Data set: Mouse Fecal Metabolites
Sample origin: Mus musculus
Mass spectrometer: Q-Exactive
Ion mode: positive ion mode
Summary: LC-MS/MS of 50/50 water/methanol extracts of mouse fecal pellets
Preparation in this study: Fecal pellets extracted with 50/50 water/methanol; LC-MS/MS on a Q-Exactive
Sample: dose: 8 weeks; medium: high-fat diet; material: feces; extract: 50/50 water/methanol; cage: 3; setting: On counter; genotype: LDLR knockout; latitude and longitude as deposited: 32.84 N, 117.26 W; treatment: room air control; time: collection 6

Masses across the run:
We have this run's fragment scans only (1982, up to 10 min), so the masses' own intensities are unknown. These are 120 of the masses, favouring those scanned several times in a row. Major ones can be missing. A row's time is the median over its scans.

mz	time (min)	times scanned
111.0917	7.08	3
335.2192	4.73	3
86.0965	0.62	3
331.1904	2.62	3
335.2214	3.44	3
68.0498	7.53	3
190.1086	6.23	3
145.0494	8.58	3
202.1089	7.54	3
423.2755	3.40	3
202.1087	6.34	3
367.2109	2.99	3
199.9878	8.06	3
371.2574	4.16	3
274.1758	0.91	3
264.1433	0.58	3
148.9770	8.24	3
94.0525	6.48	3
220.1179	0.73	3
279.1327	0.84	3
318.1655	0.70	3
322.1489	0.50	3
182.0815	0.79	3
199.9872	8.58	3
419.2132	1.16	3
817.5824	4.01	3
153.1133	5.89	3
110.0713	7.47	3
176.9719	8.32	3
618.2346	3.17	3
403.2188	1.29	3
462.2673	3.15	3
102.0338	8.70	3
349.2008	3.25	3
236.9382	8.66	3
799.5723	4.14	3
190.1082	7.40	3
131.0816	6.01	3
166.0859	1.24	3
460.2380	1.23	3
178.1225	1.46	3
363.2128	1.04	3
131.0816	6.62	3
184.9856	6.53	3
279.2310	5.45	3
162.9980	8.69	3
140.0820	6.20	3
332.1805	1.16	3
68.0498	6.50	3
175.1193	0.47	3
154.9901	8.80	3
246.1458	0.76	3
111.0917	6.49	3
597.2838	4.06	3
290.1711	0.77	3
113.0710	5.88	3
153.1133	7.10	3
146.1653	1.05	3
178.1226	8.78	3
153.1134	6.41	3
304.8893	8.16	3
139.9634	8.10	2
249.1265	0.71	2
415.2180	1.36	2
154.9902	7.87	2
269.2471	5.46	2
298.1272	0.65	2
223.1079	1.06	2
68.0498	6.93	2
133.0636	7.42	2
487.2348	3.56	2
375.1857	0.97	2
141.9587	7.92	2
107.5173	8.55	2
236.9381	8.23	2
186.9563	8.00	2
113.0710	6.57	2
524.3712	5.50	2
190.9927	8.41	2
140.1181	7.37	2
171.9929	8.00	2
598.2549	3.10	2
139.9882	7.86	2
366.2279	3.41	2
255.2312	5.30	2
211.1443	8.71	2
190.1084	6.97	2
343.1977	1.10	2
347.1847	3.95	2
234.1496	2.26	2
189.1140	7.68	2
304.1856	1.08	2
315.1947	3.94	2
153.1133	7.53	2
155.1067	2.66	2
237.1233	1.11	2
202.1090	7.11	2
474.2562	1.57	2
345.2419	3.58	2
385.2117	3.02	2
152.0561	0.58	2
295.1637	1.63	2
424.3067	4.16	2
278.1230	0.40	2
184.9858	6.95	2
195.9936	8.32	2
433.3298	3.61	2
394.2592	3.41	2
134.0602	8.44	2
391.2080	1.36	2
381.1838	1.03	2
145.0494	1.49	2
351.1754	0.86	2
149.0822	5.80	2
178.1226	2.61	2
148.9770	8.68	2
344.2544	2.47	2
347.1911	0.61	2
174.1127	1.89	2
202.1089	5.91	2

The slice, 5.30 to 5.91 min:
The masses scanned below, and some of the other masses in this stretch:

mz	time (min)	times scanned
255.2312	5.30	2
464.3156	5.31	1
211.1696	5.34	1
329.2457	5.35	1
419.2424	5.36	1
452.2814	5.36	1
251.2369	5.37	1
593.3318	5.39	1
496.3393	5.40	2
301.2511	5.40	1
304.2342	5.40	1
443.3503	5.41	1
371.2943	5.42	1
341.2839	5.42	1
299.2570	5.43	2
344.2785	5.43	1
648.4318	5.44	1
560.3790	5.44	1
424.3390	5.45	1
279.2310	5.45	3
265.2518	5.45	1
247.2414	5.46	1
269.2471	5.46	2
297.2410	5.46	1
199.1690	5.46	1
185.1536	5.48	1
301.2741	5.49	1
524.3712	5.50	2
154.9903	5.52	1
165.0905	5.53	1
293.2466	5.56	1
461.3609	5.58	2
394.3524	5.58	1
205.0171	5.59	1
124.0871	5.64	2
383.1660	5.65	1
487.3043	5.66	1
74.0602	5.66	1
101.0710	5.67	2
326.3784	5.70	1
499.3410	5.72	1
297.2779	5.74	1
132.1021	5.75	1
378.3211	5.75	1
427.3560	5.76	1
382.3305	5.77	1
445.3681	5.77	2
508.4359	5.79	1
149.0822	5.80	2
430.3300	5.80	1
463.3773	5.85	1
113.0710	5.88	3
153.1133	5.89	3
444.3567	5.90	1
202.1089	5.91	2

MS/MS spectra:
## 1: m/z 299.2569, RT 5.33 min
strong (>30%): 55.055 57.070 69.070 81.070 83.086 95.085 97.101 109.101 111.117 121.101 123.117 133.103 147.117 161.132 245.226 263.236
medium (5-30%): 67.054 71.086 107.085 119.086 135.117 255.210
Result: Composition C18H35O3+; not identified further.

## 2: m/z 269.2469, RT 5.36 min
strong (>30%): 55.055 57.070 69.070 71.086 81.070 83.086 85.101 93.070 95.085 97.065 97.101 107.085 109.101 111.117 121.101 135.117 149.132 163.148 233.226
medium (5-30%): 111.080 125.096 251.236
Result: Fragment formulas: 83.086 C6H11+, 71.086 C5H11+, 69.070 C5H9+, 57.070 C4H9+. Composition C17H33O2+; not identified further. Likely class: Fatty Acyls.
Structure candidates for C17H34O3 [M+H-H2O]+, most likely first: methyl 7-hydroxyhexadecanoate, CCCCCCCCCC(O)CCCCCC(=O)OC: 0.07 | methyl 10-hydroxyhexadecanoate, CCCCCCC(O)CCCCCCCCC(=O)OC: 0.07 | methyl 8-hydroxyhexadecanoate, CCCCCCCCC(O)CCCCCCC(=O)OC: 0.06 | methyl 6-hydroxyhexadecanoate, CCCCCCCCCCC(O)CCCCC(=O)OC: 0.05 | methyl 9-hydroxyhexadecanoate, CCCCCCCC(O)CCCCCCCC(=O)OC: 0.03 | not listed: 0.72

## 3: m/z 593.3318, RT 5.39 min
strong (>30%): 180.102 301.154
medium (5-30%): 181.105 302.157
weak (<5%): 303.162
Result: Composition C33H45N4O6+; not identified further. Likely class: Tetrapyrroles and derivatives.

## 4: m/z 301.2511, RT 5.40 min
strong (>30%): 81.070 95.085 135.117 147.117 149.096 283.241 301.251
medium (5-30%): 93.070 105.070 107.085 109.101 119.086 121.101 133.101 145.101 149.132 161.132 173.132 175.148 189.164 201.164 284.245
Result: Composition C21H33O+; not identified further. Likely class: Steroids and steroid derivatives.

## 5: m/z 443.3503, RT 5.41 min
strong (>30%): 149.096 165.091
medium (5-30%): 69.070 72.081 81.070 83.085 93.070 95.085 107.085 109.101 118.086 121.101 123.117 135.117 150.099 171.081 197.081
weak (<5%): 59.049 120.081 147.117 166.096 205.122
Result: Peaks explained: 165.091 C10H13O2+, 149.096 C10H13O+, 109.101 C8H13+, 95.085 C7H11+. Composition C29H47O3+; not identified further. Likely class: Prenol lipids.

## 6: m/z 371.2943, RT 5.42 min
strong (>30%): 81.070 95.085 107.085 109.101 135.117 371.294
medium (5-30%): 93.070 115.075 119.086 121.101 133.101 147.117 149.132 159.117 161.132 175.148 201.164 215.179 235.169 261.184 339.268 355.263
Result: Assigned product ions: 135.117 C10H15+, 95.085 C7H11+. Composition C25H39O2+; not identified further. Likely class: Steroids and steroid derivatives.

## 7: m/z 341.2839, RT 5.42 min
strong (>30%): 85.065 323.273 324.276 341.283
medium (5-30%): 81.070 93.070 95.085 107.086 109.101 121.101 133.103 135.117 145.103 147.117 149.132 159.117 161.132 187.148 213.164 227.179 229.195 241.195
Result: Assigned product ions: 323.273 C24H35+, 213.164 C16H21+, 135.117 C10H15+, 95.085 C7H11+, 85.065 C5H9O+, 81.070 C6H9+. Composition C24H37O+; not identified further. Likely class: Steroids and steroid derivatives.

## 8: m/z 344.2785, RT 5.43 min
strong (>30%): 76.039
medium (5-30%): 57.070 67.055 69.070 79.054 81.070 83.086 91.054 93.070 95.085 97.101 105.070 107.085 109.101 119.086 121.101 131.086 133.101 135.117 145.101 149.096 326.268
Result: Composition C19H38NO4+; not identified further. Likely class: Carboxylic acids and derivatives.

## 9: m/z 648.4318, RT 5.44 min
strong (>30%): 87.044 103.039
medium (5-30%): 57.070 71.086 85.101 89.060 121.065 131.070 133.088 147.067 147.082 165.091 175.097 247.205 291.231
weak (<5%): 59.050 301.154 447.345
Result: Level 3: related to the [M+NH4]+ ion of Nonoxynol-9, CCCCCCCCCc1ccc(OCCOCCOCCOCCOCCOCCOCCOCCOCCO)cc1, with +O -H2 (+13.9793 Da). (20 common, 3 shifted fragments) So [M+NH4]+ of C33H58O11. The formula is firmer than the structure.

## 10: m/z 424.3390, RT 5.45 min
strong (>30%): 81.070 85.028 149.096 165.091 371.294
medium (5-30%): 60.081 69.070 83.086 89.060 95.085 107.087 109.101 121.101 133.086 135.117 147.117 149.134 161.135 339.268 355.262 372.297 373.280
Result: Peaks explained: 371.294 C25H39O2+, 85.028 C4H5O2+. Ion C25H46NO4+, likely [M+NH4]+ of C25H42O4; structure open. Likely class: Steroids and steroid derivatives.

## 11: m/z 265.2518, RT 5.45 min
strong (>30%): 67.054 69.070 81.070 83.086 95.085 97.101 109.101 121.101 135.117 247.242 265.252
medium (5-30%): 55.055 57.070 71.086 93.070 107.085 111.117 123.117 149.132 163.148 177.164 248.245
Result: Composition C18H33O+; not identified further. Likely class: Fatty Acyls.

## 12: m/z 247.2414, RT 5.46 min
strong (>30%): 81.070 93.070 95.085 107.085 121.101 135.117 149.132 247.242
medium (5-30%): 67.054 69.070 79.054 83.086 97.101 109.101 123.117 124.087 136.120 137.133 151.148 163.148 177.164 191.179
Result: Assigned product ions: 135.117 C10H15+, 121.101 C9H13+, 95.085 C7H11+. Composition C18H31+; not identified further.

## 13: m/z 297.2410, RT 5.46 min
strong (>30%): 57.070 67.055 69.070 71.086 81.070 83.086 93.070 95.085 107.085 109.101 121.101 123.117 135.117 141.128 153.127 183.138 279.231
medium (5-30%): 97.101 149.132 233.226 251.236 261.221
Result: Assigned product ions: 183.138 C11H19O2+, 95.085 C7H11+, 81.070 C6H9+. Composition C18H33O3+; not identified further.

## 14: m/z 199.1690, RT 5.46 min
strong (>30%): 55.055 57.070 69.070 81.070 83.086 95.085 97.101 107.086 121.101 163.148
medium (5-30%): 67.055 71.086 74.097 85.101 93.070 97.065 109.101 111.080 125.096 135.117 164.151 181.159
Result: Assigned product ions: 163.148 C12H19+, 107.086 C8H11+, 97.101 C7H13+, 83.086 C6H11+, 69.070 C5H9+, 55.055 C4H7+. Composition C12H23O2+; not identified further.

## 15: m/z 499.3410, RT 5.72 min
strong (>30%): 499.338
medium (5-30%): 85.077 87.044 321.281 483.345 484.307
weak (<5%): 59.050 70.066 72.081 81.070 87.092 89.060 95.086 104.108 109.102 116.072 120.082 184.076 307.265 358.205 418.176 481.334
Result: Fragments with one fitting formula: 104.108 C5H14NO+, 87.092 C4H11N2+, 87.044 C4H7O2+, 85.077 C4H9N2+, 59.050 C3H7O+. Commonly read as 104.108 (choline), though other structures fit.

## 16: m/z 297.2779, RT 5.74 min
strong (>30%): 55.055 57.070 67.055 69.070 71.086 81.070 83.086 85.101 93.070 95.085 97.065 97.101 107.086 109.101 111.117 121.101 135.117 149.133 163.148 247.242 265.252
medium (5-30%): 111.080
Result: Mass differences fit CH4O to 265.252. Tentatively the lipid FA 18:1 methyl ester (C19H36O2, [M+H]+).

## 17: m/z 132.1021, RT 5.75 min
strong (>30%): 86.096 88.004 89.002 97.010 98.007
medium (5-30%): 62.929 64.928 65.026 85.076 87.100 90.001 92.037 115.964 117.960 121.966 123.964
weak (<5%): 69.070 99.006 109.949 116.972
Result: Mass differences fit CH2O2 to 86.096. Fragment formulas: 86.096 C5H12N+, 69.070 C5H9+. [M+H]+ of C6H13NO2; a weak lead is Leucine, CC(C)CC(N)C(=O)O or something close to it. Much of the strong signal is not assigned to this ion.

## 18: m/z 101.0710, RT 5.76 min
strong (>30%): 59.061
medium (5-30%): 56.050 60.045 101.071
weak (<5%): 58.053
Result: Mass differences fit C2H2O to 59.061, CH3NO to 56.050. Ion C4H9N2O+, likely [M+H]+ of C4H8N2O; structure open.

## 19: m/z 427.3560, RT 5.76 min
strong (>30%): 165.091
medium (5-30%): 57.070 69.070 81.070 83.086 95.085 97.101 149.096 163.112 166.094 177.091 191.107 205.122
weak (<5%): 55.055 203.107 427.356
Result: Ion C29H47O2+, likely [M+H]+ of C29H46O2; structure open. Likely class: Prenol lipids.
Structure candidates for C29H46O2 [M+H]+, most likely first: CC(C)=CCCC(C)=CCCC(C)CCCC1(C)CCc2c(C)c(O)c(C)c(C)c2O1: 0.49 | not listed: 0.51

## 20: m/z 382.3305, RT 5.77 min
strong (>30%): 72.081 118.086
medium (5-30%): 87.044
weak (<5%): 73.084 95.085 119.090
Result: Fragments: 118.086 C5H12NO2+, 95.085 C7H11+, 87.044 C4H7O2+, 72.081 C4H10N+. Tentatively the lipid FA 18:1 amide of valine (C23H43NO3, [M+H]+).

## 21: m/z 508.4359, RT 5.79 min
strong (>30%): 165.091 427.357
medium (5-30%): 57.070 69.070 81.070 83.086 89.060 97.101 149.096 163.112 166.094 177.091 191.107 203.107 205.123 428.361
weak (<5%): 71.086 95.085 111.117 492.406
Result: Assigned ions: 427.357 C29H47O2+, 165.091 C10H13O2+. Ion C31H58NO4+, likely [M+NH4]+ of C31H54O4; structure open. Likely class: Prenol lipids.

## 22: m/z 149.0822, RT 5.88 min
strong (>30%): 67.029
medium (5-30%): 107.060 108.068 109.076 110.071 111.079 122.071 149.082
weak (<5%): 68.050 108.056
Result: Ion C7H9N4+, likely [M+H]+ of C7H8N4; structure open.
Structure candidates for C7H8N4 [M+H]+, most likely first: (2,6-dimethylpyrimidin-4-yl)cyanamide, Cc1cc(NC#N)nc(C)n1: 0.22 | (4,6-Dimethylpyrimidin-2-yl)cyanamide, Cc1cc(C)nc(NC#N)n1: 0.14 | 5,7-dimethyl-[1,2,4]triazolo[1,5-a]pyrimidine, Cc1cc(C)n2ncnc2n1: 0.10 | not listed: 0.54

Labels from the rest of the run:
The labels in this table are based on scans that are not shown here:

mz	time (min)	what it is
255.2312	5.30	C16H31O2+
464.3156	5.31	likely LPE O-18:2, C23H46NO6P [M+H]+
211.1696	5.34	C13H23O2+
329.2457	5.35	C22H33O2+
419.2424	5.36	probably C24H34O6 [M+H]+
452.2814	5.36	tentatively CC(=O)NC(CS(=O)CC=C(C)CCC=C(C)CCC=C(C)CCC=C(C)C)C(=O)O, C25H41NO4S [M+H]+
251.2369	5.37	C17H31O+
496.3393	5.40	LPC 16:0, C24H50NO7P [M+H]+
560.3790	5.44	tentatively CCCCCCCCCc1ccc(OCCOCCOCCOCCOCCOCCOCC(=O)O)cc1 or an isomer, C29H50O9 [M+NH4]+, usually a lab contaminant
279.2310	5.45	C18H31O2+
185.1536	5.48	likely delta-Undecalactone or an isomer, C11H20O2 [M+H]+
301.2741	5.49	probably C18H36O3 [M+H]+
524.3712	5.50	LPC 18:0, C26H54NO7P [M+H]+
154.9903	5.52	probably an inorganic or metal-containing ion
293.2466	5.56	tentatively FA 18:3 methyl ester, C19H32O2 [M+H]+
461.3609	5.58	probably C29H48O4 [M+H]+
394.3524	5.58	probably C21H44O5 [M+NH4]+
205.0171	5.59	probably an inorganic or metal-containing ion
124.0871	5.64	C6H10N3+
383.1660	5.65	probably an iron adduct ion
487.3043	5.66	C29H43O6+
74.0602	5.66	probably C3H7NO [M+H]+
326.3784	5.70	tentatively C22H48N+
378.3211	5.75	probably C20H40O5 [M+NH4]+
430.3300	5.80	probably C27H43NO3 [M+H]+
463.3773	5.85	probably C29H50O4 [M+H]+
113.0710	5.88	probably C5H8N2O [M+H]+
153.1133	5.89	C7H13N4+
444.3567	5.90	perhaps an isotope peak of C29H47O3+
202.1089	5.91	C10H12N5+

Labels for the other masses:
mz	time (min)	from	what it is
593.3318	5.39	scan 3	C33H45N4O6+
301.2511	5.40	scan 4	C21H33O+
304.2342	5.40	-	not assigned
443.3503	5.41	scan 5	C29H47O3+
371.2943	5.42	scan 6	C25H39O2+
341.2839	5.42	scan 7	C24H37O+
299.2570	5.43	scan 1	C18H35O3+
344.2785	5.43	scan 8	C19H38NO4+
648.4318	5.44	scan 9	probably C33H58O11 [M+NH4]+
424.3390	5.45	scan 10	probably C25H42O4 [M+NH4]+
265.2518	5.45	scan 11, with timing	probably [M+H-2H2O]+ of the molecule that gives 301.2741 (C18H36O3)
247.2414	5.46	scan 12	C18H31+
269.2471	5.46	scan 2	C17H33O2+
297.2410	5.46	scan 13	C18H33O3+
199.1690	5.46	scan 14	C12H23O2+
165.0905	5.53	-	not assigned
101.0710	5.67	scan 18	probably C4H8N2O [M+H]+
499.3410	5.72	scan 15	not assigned
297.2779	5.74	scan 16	tentatively FA 18:1 methyl ester, C19H36O2 [M+H]+
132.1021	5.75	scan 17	tentatively Leucine or an isomer, C6H13NO2 [M+H]+ (the spectrum may be mixed)
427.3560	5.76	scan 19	probably C29H46O2 [M+H]+
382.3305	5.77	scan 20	tentatively FA 18:1 amide of valine, C23H43NO3 [M+H]+
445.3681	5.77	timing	probably [M+H-H2O]+ of the molecule that gives 463.3773 (C29H50O4)
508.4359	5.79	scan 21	probably C31H54O4 [M+NH4]+
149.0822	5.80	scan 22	probably C7H8N4 [M+H]+

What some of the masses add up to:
- At 5.49 min, 2 masses probably come from one molecule, C18H36O3: 301.2741 [M+H]+ and 265.2518 [M+H-2H2O]+.
- At 5.85 min, 2 masses probably come from one molecule, C29H50O4: 463.3773 [M+H]+ and 445.3681 [M+H-H2O]+.